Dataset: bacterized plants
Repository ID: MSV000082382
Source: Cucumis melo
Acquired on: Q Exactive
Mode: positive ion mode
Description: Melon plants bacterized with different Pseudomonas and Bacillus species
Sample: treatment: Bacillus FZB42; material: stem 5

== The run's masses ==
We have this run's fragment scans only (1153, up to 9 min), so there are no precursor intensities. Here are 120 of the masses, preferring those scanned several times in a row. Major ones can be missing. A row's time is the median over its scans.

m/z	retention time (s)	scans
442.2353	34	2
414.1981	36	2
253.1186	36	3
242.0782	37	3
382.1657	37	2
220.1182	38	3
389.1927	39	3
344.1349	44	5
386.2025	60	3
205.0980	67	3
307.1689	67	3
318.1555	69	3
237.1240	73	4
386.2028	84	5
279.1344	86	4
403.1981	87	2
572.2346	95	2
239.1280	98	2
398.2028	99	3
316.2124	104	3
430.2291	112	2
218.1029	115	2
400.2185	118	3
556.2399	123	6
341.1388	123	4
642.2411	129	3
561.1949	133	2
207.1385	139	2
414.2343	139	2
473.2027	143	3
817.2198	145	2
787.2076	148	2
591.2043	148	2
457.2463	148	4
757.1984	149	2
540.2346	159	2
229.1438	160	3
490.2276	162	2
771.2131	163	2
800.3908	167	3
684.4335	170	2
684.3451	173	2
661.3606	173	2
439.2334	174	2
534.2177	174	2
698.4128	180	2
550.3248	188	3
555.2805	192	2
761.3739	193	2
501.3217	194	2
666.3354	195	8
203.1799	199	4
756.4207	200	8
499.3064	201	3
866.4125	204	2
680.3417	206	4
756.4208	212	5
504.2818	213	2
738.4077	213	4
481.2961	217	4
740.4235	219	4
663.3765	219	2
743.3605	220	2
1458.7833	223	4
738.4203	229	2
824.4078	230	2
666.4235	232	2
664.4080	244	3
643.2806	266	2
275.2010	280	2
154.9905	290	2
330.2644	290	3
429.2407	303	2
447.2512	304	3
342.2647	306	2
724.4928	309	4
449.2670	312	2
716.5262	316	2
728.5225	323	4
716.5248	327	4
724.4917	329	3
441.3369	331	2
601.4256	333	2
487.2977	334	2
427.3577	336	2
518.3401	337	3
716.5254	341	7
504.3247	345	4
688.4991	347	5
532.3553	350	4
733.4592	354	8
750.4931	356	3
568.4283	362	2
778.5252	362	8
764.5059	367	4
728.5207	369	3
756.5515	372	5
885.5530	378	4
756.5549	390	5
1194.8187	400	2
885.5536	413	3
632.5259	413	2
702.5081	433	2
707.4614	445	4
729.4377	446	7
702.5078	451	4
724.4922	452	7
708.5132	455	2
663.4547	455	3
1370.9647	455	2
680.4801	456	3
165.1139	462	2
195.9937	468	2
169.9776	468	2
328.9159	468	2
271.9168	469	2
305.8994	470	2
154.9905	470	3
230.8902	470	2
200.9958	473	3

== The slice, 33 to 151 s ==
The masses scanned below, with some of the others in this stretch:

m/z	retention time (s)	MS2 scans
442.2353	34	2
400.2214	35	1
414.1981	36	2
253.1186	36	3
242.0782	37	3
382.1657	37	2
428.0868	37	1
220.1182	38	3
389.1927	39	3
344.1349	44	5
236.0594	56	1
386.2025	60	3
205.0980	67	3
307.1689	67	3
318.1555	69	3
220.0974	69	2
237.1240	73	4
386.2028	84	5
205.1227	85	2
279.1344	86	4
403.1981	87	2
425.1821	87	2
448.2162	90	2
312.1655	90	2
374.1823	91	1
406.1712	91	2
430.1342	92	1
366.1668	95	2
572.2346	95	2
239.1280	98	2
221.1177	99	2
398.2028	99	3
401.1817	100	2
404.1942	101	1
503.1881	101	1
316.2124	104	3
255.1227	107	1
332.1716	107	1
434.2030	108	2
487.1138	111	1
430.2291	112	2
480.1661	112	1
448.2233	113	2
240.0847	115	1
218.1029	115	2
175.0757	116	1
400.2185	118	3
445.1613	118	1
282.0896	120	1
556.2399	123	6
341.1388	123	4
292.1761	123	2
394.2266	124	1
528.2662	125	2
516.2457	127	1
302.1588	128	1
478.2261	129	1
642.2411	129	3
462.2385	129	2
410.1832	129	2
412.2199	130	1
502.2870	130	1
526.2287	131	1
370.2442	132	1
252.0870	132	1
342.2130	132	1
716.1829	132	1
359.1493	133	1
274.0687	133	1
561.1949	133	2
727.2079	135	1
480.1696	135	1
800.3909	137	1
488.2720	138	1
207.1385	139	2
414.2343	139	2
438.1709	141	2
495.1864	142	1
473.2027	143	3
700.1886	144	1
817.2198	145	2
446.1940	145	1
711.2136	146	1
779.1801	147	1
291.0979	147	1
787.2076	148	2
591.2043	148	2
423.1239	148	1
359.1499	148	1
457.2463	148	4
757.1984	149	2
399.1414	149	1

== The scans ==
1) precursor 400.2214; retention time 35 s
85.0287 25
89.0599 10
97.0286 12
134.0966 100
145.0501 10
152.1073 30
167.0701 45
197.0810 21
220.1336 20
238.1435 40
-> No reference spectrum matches. Formula: undetermined. By mass alone: 152.1073 C9H14NO+, 134.0966 C9H12N+, 97.0286 C5H5O2+, 89.0599 C4H9O2+, 85.0287 C4H5O2+.

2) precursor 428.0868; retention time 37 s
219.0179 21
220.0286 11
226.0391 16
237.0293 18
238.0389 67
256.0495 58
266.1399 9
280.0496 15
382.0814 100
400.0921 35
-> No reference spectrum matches. Formula: undetermined. Mass differences fit CO to 400.0921, CH2O2 to 382.0814.

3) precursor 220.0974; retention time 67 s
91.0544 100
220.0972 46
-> Best ion formula, uncertain: C12H14NO3+. (p = 0.89).
Fragment ions:
- 91.0544 C7H7+ (loss of C5H7NO3)
- 220.0972 precursor

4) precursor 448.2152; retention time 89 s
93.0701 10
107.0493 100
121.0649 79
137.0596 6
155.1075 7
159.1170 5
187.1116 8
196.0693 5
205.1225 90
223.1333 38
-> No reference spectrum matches. Formula: undetermined. By mass alone: 159.1170 C12H15+, 155.1075 C9H15O2+, 121.0649 C8H9O+, 107.0493 C7H7O+, 93.0701 C7H9+.

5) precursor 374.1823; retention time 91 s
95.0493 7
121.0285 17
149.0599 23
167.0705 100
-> Best ion formula, uncertain: C17H28NO8+. (p = 0.61).
Fragment ions:
- 95.0493 C6H7O+
- 121.0285 C7H5O2+
- 149.0599 C9H9O2+
- 167.0705 C9H11O3+

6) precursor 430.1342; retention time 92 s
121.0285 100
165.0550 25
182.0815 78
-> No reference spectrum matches. Candidate ion formulas, none certain: C18H24NO11+ 0.69. The first would be C18H20O11 as [M+NH4]+. If C18H24NO11+: fragment formulas: 182.0815 C9H12NO3+, 165.0550 C9H9O3+, 121.0285 C7H5O2+.

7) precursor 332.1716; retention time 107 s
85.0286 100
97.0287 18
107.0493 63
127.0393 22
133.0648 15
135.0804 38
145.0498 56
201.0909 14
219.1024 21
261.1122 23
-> Tentatively OCCCc1ccc(OC2OC(CO)C(O)C(O)C2O)cc1 or a related isomer (C15H22O7, [M+NH4]+). (p = 0.52).
Candidates for C15H22O7 [M+NH4]+, with the chance of each:
- OCCCc1ccc(OC2OC(CO)C(O)C(O)C2O)cc1: 15%
- OCC1OC(OCCCc2ccc(O)cc2)C(O)C(O)C1O: 4%
- none of these: 81%
Fragment ions:
- 85.0286 C4H5O2+
- 97.0287 C5H5O2+
- 107.0493 C7H7O+
- 127.0393 C6H7O3+
- 133.0648 C9H9O+
- 135.0804 C9H11O+ (loss of C6H15NO6)
- 145.0498 C6H9O4+ (loss of C9H17NO3)
- 201.0909 C13H13O2+
- 219.1024 C13H15O3+
- 261.1122 C15H17O4+

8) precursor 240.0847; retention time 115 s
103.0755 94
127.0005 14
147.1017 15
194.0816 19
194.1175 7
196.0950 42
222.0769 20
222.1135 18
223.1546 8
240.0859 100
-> C9H15NNaO5+; most likely C9H15NO5 as [M+Na]+. No structure assigned. (p = 0.72).
Candidates for C9H15NO5 [M+Na]+, with the chance of each:
- 2-[(2-carboxyacetyl)amino]-3-methylpentanoic acid, CCC(C)C(NC(=O)CC(=O)O)C(=O)O (in silico): 14%
- 2-[(2-carboxyacetyl)amino]-4-methylpentanoic acid, CC(C)CC(NC(=O)CC(=O)O)C(=O)O (in silico): 4%
- none of these: 82%
Fragment ions:
- 103.0755 C5H11O2+ (loss of C4H4NNaO3)
- 127.0005 C3H4NaO4+ (loss of C6H11NO)
- 147.1017 C7H15O3+ (loss of C2NNaO2)
- 196.0950 C8H15NNaO3+ (loss of CO2)
- 240.0859 precursor

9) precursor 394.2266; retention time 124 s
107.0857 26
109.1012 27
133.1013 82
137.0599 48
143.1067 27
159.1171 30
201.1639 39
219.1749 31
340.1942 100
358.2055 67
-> Best ion formula, uncertain: C18H36NO6S+. (p = 0.55).
Fragment ions:
- 107.0857 C8H11+
- 109.1012 C8H13+
- 133.1013 C10H13+
- 137.0599 C8H9O2+
- 143.1067 C8H15O2+
- 159.1171 C12H15+
- 201.1639 C15H21+
- 219.1749 C15H23O+
- 340.1942 C18H30NO3S+ (loss of 3 H2O)
- 358.2055 C18H32NO4S+ (loss of 2 H2O)

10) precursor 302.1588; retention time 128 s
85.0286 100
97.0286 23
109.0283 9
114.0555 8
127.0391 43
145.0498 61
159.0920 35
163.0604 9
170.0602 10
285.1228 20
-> Likely Phenylethyl 2-Glucoside, OCC1OC(OCCc2ccccc2)C(O)C(O)C1O or a close isomer (C14H20O6, [M+NH4]+). (p = 0.87).
Fragment ions:
- 85.0286 C4H5O2+
- 97.0286 C5H5O2+
- 109.0283 C6H5O2+ (loss of C8H19NO4)
- 127.0391 C6H7O3+ (loss of C8H17NO3)
- 145.0498 C6H9O4+ (loss of C8H15NO2)
- 163.0604 C6H11O5+ (loss of C8H13NO)
- 170.0602 C11H8NO+

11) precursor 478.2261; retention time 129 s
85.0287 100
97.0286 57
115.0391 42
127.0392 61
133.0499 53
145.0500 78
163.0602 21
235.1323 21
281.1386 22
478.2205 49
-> Best ion formula, uncertain: C19H37NNaO11+. This ion alone may not settle the call. (p = 0.75).
Fragment ions:
- 85.0287 C4H5O2+
- 97.0286 C5H5O2+
- 115.0391 C5H7O3+
- 127.0392 C6H7O3+
- 133.0499 C5H9O4+
- 145.0500 C6H9O4+
- 163.0602 C6H11O5+
- 235.1323 C14H19O3+

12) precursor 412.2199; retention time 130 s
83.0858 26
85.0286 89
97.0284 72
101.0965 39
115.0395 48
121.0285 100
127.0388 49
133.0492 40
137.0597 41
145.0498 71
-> Tentatively 3-Hexenylvicianoside, CCC=CCCOC1OC(COC2OCC(O)C(O)C2O)C(O)C(O)C1O or a related isomer (C17H30O10, [M+NH4]+). (p = 0.59).
Fragment ions:
- 83.0858 C6H11+
- 85.0286 C4H5O2+
- 97.0284 C5H5O2+
- 101.0965 C6H13O+
- 115.0395 C5H7O3+
- 121.0285 C7H5O2+
- 127.0388 C6H7O3+
- 133.0492 C5H9O4+
- 137.0597 C8H9O2+
- 145.0498 C6H9O4+

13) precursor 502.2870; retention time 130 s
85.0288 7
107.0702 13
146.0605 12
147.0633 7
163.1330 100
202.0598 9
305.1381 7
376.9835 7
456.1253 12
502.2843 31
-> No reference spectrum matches. Formula: undetermined. By mass alone: 163.1330 C8H19O3+, 107.0702 C4H11O3+, 85.0288 C4H5O2+.

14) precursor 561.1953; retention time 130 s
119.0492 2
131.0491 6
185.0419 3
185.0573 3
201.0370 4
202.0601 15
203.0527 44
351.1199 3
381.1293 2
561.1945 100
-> Tentatively COc1cc(C(OC2OC(CO)C(O)C(O)C2O)C(CO)Oc2ccc(C=CCO)cc2OC)ccc1O or a related isomer (C26H34O12, [M+Na]+). (p = 0.53).
Candidates for C26H34O12 [M+Na]+, with the chance of each:
- COc1cc(C(OC2OC(CO)C(O)C(O)C2O)C(CO)Oc2ccc(C=CCO)cc2OC)ccc1O: 23%
- COc1ccc(C(OC2OC(CO)C(O)C(O)C2O)C(CO)Oc2ccc(C=CCO)cc2OC)cc1O: 10%
- Citrusin A, COc1cc(C=CCO)ccc1OC(CO)C(O)c1ccc(OC2OC(CO)C(O)C(O)C2O)c(OC)c1: 6%
- COc1cc(C(O)C(COC2OC(CO)C(O)C(O)C2O)Oc2ccc(C=CCO)cc2OC)ccc1O: 5%
- none of these: 56%
Fragment ions:
- 131.0491 C9H7O+
- 185.0419 C6H10NaO5+
- 185.0573 C10H10NaO2+
- 201.0370 C6H10NaO6+
- 202.0601 C10H11NaO3+•
- 203.0527 C6H12NaO6+
- 351.1199 C19H20NaO5+
- 561.1945 precursor

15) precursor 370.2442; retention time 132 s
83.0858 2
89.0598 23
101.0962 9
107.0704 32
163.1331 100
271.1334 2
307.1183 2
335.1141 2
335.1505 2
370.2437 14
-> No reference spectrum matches. Candidate ion formulas, none certain: C16H36NO8+ 0.76. The first would be C16H32O8 as [M+NH4]+. If C16H36NO8+: assigned product ions: 163.1331 C8H19O3+, 107.0704 C4H11O3+, 101.0962 C6H13O+, 89.0598 C4H9O2+.

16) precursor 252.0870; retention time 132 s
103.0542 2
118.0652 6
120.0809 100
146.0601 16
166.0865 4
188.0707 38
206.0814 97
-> Likely n-carboxyacetyl-d-phenylalanine, O=C(O)CC(=O)NC(Cc1ccccc1)C(=O)O (C12H13NO5, [M+H]+). (p = 0.75). Likely class: Carboxylic acids and derivatives.
Candidates for C12H13NO5 [M+H]+, with the chance of each:
- n-carboxyacetyl-d-phenylalanine, O=C(O)CC(=O)NC(Cc1ccccc1)C(=O)O: 75%
- none of these: 25%
Fragment ions:
- 118.0652 C8H8N+ (loss of C4H6O5)
- 120.0809 C8H10N+ phenylalanine immonium
- 146.0601 C9H8NO+ (loss of C3H6O4)
- 188.0707 C11H10NO2+ (loss of CH2O2 + H2O)
- 206.0814 C11H12NO3+ (loss of CH2O2)

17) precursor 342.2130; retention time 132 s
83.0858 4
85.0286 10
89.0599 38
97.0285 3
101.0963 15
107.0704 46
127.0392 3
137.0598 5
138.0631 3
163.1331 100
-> Likely CCCCOCCOCCOC1OC(CO)C(O)C(O)C1O or a close isomer (C14H28O8, [M+NH4]+). (p = 0.74).
Fragment ions:
- 85.0286 C4H5O2+
- 89.0599 C4H9O2+
- 101.0963 C6H13O+
- 107.0704 C4H11O3+
- 137.0598 C8H9O2+
- 163.1331 C8H19O3+ (loss of C6H13NO5)

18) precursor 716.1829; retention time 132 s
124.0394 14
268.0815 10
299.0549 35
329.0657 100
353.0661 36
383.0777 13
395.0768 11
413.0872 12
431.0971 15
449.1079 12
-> C33H34NO17+; most likely C33H33NO17 as [M+H]+. No structure assigned. (p = 0.86).
Fragment ions:
- 124.0394 C6H6NO2+
- 268.0815 C12H14NO6+
- 299.0549 C16H11O6+
- 329.0657 C17H13O7+
- 353.0661 C19H13O7+
- 383.0777 C20H15O8+
- 395.0768 C21H15O8+
- 413.0872 C21H17O9+
- 431.0971 C21H19O10+
- 449.1079 C21H21O11+

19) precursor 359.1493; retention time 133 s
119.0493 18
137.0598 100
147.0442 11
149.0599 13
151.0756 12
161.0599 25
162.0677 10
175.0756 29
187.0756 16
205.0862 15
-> [M+H-H2O]+ of C20H24O7; best candidate, uncertain: COc1cc(C(O)C(CO)Oc2ccc(C=CCO)cc2OC)ccc1O. (p = 0.59).
Candidates for C20H24O7 [M+H-H2O]+, with the chance of each:
- COc1cc(C(O)C(CO)Oc2ccc(C=CCO)cc2OC)ccc1O: 59%
- none of these: 41%
Fragment ions:
- 119.0493 C8H7O+
- 137.0598 C8H9O2+
- 147.0442 C9H7O2+
- 149.0599 C9H9O2+
- 151.0756 C9H11O2+
- 161.0599 C10H9O2+ (loss of C10H14O4)
- 162.0677 C10H10O2+•
- 175.0756 C11H11O2+ (loss of C9H12O4)
- 187.0756 C12H11O2+ (loss of C8H12O4)
- 205.0862 C12H13O3+ (loss of C8H10O3)

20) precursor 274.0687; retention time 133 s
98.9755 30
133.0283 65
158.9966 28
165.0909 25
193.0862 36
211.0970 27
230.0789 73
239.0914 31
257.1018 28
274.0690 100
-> Elutes with scan 16, and together they fit one molecule, C12H13NO5, as [M+H]+ there and [M+Na]+ here. [M+Na]+ of C12H13NO5; best candidate, uncertain: n-carboxyacetyl-d-phenylalanine, O=C(O)CC(=O)NC(Cc1ccccc1)C(=O)O. (p = 0.61). Likely class: Carboxylic acids and derivatives. This scan alone may not settle the call.
Candidates for C12H13NO5 [M+Na]+, with the chance of each:
- n-carboxyacetyl-d-phenylalanine, O=C(O)CC(=O)NC(Cc1ccccc1)C(=O)O: 61%
- none of these: 39%
Fragment ions:
- 133.0283 C8H5O2+ (loss of C4H8NNaO3)
- 165.0909 C10H13O2+ (loss of C2NNaO3)
- 193.0862 C11H13O3+ (loss of CNNaO2)
- 230.0789 C11H13NNaO3+ (loss of CO2)
- 274.0690 precursor

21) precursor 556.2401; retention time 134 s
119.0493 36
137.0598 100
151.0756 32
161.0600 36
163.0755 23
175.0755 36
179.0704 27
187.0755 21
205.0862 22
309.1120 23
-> Tentatively COc1cc(C(OC2OC(CO)C(O)C(O)C2O)C(CO)Oc2ccc(C=CCO)cc2OC)ccc1O or a related isomer (C26H34O12, [M+NH4]+). (p = 0.53).
Fragment ions:
- 119.0493 C8H7O+
- 137.0598 C8H9O2+
- 151.0756 C9H11O2+
- 161.0600 C10H9O2+
- 163.0755 C10H11O2+
- 175.0755 C11H11O2+
- 179.0704 C10H11O3+
- 187.0755 C12H11O2+
- 205.0862 C12H13O3+

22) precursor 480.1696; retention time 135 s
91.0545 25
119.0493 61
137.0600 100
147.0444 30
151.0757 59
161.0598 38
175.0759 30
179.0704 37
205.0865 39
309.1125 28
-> Best ion formula, uncertain: C23H30NO8S+. (p = 0.79).
Fragment ions:
- 91.0545 C7H7+
- 119.0493 C8H7O+
- 137.0600 C8H9O2+
- 147.0444 C9H7O2+
- 151.0757 C9H11O2+
- 161.0598 C10H9O2+
- 175.0759 C11H11O2+
- 179.0704 C10H11O3+
- 205.0865 C12H13O3+
- 309.1125 C19H17O4+

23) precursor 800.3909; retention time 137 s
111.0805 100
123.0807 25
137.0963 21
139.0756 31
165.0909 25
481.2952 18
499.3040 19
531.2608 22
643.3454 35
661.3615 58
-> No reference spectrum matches. Formula: undetermined. By mass alone: 137.0963 C9H13O+, 123.0807 C8H11O+, 111.0805 C7H11O+.

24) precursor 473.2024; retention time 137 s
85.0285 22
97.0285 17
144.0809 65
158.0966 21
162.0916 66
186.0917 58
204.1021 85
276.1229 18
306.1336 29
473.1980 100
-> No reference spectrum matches. Formula: undetermined. By mass alone: 158.0966 C11H12N+, 144.0809 C10H10N+, 97.0285 C5H5O2+, 85.0285 C4H5O2+.

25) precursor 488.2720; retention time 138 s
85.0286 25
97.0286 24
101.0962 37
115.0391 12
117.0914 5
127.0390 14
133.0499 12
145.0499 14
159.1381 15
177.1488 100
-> Best ion formula, uncertain: C20H42NO12+. (p = 0.70).
Fragment ions:
- 85.0286 C4H5O2+
- 97.0286 C5H5O2+
- 101.0962 C6H13O+
- 115.0391 C5H7O3+
- 117.0914 C6H13O2+
- 127.0390 C6H7O3+
- 133.0499 C5H9O4+
- 145.0499 C6H9O4+
- 159.1381 C9H19O2+
- 177.1488 C9H21O3+

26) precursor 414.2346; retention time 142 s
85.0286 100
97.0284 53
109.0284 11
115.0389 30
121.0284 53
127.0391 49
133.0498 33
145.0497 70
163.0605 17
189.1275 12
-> Tentatively hexyl 6-O-pentopyranosylhexopyranoside, CCCCCCOC1OC(COC2OCC(O)C(O)C2O)C(O)C(O)C1O or a related isomer (C17H32O10, [M+NH4]+). (p = 0.53). Likely class: Fatty Acyls.
Candidates for C17H32O10 [M+NH4]+, with the chance of each:
- hexyl 6-O-pentopyranosylhexopyranoside, CCCCCCOC1OC(COC2OCC(O)C(O)C2O)C(O)C(O)C1O: 42%
- 1-Hexanol arabinosylglucoside, CCCCCCOC1OC(COC2OC(CO)C(O)C2O)C(O)C(O)C1O: 9%
- none of these: 49%
Fragment ions:
- 85.0286 C4H5O2+
- 97.0284 C5H5O2+
- 109.0284 C6H5O2+
- 115.0389 C5H7O3+
- 121.0284 C7H5O2+
- 127.0391 C6H7O3+
- 133.0498 C5H9O4+
- 145.0497 C6H9O4+
- 163.0605 C6H11O5+
- 189.1275 C13H17O+

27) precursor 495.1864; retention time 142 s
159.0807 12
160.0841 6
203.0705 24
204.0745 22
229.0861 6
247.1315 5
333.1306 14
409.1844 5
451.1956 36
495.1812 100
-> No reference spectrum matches. Candidate ion formulas, none certain: C23H28N4NaO7+ 0.09. Mass differences fit CO2 to 451.1956, C3H2O3 to 409.1844.

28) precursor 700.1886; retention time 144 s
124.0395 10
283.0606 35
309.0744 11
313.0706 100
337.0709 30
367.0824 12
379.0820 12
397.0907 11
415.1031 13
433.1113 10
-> Best ion formula, uncertain: C33H34NO16+. (p = 0.83).
Fragment ions:
- 124.0395 C6H6NO2+
- 283.0606 C16H11O5+
- 313.0706 C17H13O6+
- 337.0709 C19H13O6+
- 367.0824 C20H15O7+
- 379.0820 C21H15O7+
- 397.0907 C21H17O8+
- 415.1031 C21H19O9+

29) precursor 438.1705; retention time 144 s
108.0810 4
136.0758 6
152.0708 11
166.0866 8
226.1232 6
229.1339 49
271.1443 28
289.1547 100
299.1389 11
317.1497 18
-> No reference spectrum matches. Candidate ion formulas, none certain: C20H28N3O6S+ 0.79. The first would be C20H27N3O6S as [M+H]+. If C20H28N3O6S+: peaks explained: 317.1497 C17H21N2O4+, 299.1389 C17H19N2O3+, 289.1547 C16H21N2O3+, 271.1443 C16H19N2O2+, 229.1339 C14H17N2O+, 166.0866 C9H12NO2+, 152.0708 C8H10NO2+, 136.0758 C8H10NO+, 108.0810 C7H10N+.

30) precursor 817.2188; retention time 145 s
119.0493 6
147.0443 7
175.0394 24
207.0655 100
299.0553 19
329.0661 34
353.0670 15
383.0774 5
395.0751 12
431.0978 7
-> Tentatively 7-O-(6-sinapoylglucosyl)isoorientin, COc1cc(C=CC(=O)OCC2OC(Oc3cc4oc(-c5ccc(O)c(O)c5)cc(=O)c4c(O)c3C3OC(CO)C(O)C(O)C3O)C(O)C(O)C2O)cc(OC)c1O or a related isomer (C38H40O20, [M+H]+). (p = 0.53).
Candidates for C38H40O20 [M+H]+, with the chance of each:
- 7-O-(6-sinapoylglucosyl)isoorientin, COc1cc(C=CC(=O)OCC2OC(Oc3cc4oc(-c5ccc(O)c(O)c5)cc(=O)c4c(O)c3C3OC(CO)C(O)C(O)C3O)C(O)C(O)C2O)cc(OC)c1O: 27%
- none of these: 73%
Fragment ions:
- 119.0493 C8H7O+
- 147.0443 C9H7O2+
- 175.0394 C10H7O3+
- 207.0655 C11H11O4+
- 299.0553 C16H11O6+
- 329.0661 C17H13O7+
- 353.0670 C19H13O7+
- 383.0774 C20H15O8+
- 395.0751 C21H15O8+
- 431.0978 C21H19O10+

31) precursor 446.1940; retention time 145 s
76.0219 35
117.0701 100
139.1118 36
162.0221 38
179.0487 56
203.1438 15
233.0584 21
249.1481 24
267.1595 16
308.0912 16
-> Best ion formula, uncertain: C19H32N3O7S+. This scan alone may not settle the call. (p = 0.75).
Fragment ions:
- 76.0219 C2H6NS+
- 117.0701 C9H9+
- 139.1118 C9H15O+
- 162.0221 C5H8NO3S+
- 203.1438 C14H19O+
- 249.1481 C15H21O3+ (loss of C4H11N3O4S)
- 267.1595 C15H23O4+ (loss of C4H9N3O3S)
- 308.0912 C10H18N3O6S+ (loss of C9H14O)

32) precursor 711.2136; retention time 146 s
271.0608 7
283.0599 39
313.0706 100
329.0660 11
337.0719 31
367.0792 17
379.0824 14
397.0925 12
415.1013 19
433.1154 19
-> Tentatively CC1OC(OC2C(c3c(OC4OCC(O)C(O)C4O)cc4oc(-c5ccc(O)cc5)cc(=O)c4c3O)OC(CO)C(O)C2O)C(O)C(O)C1O or a related isomer (C32H38O18, [M+H]+). (p = 0.53).
Fragment ions:
- 271.0608 C15H11O5+
- 283.0599 C16H11O5+
- 313.0706 C17H13O6+
- 329.0660 C17H13O7+
- 337.0719 C19H13O6+
- 379.0824 C21H15O7+
- 397.0925 C21H17O8+
- 415.1013 C21H19O9+
- 433.1154 C21H21O10+

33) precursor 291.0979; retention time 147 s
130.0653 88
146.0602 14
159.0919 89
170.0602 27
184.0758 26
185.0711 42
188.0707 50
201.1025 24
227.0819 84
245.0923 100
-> [M+H]+ of C14H14N2O5; best candidate, uncertain: Malonyltryptophan, O=C(O)CC(=O)NC(Cc1c[nH]c2ccccc12)C(=O)O. (p = 0.68). Likely class: Carboxylic acids and derivatives.
Candidates for C14H14N2O5 [M+H]+, with the chance of each:
- Malonyltryptophan, O=C(O)CC(=O)NC(Cc1c[nH]c2ccccc12)C(=O)O: 68%
- none of these: 32%
Fragment ions:
- 130.0653 C9H8N+ (loss of C5H7NO5)
- 146.0602 C9H8NO+ (loss of C5H7NO4)
- 159.0919 C10H11N2+ (loss of C4H4O5)
- 170.0602 C11H8NO+ (loss of C3H7NO4)
- 184.0758 C12H10NO+ (loss of C2H5NO4)
- 185.0711 C11H9N2O+ (loss of C3H6O4)
- 188.0707 C11H10NO2+ (loss of C3H5NO3)
- 201.1025 C12H13N2O+ (loss of C2H2O4)
- 227.0819 C13H11N2O2+ (loss of CH2O2 + H2O)
- 245.0923 C13H13N2O3+ (loss of CH2O2)

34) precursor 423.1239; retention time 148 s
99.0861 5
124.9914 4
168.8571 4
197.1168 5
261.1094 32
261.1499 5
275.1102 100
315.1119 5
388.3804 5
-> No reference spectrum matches. Formula: undetermined.

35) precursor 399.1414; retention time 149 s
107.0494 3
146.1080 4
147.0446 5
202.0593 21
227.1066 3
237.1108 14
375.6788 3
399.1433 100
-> Ion formula C20H24NaO7+; adduct and structure open.

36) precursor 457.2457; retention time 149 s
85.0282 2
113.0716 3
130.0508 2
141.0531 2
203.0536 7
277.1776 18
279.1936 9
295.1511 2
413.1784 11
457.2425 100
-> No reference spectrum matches. Formula: undetermined. By mass alone: 130.0508 C5H8NO3+, 113.0716 C5H9N2O+, 85.0282 C4H5O2+.

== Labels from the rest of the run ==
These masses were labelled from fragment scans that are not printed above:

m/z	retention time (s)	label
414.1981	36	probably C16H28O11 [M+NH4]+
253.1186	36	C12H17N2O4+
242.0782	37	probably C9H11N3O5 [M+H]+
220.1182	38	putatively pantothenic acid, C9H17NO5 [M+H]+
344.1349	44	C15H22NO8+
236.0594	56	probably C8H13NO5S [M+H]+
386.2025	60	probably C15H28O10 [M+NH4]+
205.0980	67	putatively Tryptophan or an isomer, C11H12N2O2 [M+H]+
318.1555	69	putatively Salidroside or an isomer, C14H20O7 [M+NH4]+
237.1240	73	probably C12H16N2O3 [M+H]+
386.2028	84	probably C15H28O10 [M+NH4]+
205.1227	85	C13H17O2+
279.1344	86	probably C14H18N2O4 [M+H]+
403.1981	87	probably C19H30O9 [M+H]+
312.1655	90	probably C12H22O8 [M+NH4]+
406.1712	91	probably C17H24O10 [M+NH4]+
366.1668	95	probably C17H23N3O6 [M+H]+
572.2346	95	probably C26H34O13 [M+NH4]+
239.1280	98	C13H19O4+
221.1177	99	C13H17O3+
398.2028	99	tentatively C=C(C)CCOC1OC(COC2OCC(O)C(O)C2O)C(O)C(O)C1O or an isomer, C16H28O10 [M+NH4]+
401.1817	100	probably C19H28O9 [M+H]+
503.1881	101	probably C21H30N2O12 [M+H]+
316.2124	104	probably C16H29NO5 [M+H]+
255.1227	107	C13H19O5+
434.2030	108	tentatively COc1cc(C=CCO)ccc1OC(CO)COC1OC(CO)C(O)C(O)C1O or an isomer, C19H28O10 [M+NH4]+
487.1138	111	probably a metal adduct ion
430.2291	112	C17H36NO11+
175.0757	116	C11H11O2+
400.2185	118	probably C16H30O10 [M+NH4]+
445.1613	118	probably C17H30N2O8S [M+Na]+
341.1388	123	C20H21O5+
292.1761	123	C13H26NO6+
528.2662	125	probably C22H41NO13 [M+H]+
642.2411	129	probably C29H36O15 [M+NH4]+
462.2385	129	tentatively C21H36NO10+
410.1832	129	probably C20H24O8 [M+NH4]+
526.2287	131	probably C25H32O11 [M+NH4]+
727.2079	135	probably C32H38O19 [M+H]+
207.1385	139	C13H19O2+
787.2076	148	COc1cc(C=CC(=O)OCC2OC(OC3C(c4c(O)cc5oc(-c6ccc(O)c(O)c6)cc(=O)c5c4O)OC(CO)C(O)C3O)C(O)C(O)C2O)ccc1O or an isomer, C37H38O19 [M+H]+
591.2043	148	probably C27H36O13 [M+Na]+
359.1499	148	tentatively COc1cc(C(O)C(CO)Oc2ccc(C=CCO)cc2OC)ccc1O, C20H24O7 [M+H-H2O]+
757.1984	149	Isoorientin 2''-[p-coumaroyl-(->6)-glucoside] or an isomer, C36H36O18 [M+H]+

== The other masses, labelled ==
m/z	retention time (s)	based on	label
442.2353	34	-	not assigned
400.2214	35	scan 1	not assigned
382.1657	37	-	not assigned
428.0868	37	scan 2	not assigned
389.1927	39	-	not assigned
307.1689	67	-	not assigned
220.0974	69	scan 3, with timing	probably [M+H-NH3]+ of the molecule that gives 237.1240 (C12H16N2O3)
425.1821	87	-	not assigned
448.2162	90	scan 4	not assigned
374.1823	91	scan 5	tentatively C17H28NO8+
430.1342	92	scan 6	not assigned
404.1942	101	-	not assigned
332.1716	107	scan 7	tentatively OCCCc1ccc(OC2OC(CO)C(O)C(O)C2O)cc1 or an isomer, C15H22O7 [M+NH4]+
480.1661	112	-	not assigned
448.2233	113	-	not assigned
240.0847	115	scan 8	probably C9H15NO5 [M+Na]+
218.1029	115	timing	probably [M+H]+ of the molecule that gives 240.0847 (C9H15NO5)
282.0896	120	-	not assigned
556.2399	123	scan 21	tentatively COc1cc(C(OC2OC(CO)C(O)C(O)C2O)C(CO)Oc2ccc(C=CCO)cc2OC)ccc1O or an isomer, C26H34O12 [M+NH4]+
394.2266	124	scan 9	tentatively C18H36NO6S+
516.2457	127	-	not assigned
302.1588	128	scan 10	likely Phenylethyl 2-Glucoside or an isomer, C14H20O6 [M+NH4]+
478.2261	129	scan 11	tentatively C19H37NNaO11+
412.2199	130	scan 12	tentatively 3-Hexenylvicianoside or an isomer, C17H30O10 [M+NH4]+
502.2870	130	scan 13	not assigned
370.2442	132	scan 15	not assigned
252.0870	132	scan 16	likely n-carboxyacetyl-d-phenylalanine, C12H13NO5 [M+H]+
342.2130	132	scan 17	likely CCCCOCCOCCOC1OC(CO)C(O)C(O)C1O or an isomer, C14H28O8 [M+NH4]+, usually a lab contaminant
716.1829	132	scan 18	probably C33H33NO17 [M+H]+
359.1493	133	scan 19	tentatively COc1cc(C(O)C(CO)Oc2ccc(C=CCO)cc2OC)ccc1O, C20H24O7 [M+H-H2O]+
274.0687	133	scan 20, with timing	probably [M+Na]+ of the molecule that gives 252.0870 (likely n-carboxyacetyl-d-phenylalanine)
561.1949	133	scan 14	tentatively COc1cc(C(OC2OC(CO)C(O)C(O)C2O)C(CO)Oc2ccc(C=CCO)cc2OC)ccc1O or an isomer, C26H34O12 [M+Na]+
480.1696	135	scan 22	tentatively C23H30NO8S+
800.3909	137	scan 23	not assigned
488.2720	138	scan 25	tentatively C20H42NO12+
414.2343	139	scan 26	tentatively hexyl 6-O-pentopyranosylhexopyranoside or an isomer, C17H32O10 [M+NH4]+
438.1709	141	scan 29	not assigned
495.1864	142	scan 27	not assigned
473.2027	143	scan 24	not assigned
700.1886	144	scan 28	tentatively C33H34NO16+
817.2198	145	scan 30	tentatively 7-O-(6-sinapoylglucosyl)isoorientin or an isomer, C38H40O20 [M+H]+
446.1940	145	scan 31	tentatively C19H32N3O7S+
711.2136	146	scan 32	tentatively CC1OC(OC2C(c3c(OC4OCC(O)C(O)C4O)cc4oc(-c5ccc(O)cc5)cc(=O)c4c3O)OC(CO)C(O)C2O)C(O)C(O)C1O or an isomer, C32H38O18 [M+H]+
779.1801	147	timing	probably [M+Na]+ of the molecule that gives 757.1984 (C36H36O18)
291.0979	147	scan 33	tentatively Malonyltryptophan, C14H14N2O5 [M+H]+
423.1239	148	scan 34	not assigned
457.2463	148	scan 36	not assigned
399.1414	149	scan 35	probably C20H24NaO7+

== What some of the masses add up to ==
- At 73 s, 2 masses probably come from one molecule, C12H16N2O3: 237.1240 [M+H]+ and 220.0974 [M+H-NH3]+.
- At 115 s, 2 masses probably come from one molecule, C9H15NO5: 240.0847 [M+Na]+ and 218.1029 [M+H]+.
- At 132 s, 2 masses probably come from one molecule, likely n-carboxyacetyl-d-phenylalanine (C12H13NO5): 252.0870 [M+H]+ and 274.0687 [M+Na]+.
- At 149 s, 2 masses probably come from one molecule, Isoorientin 2''-[p-coumaroyl-(->6)-glucoside] or an isomer (C36H36O18): 757.1984 [M+H]+ and 779.1801 [M+Na]+.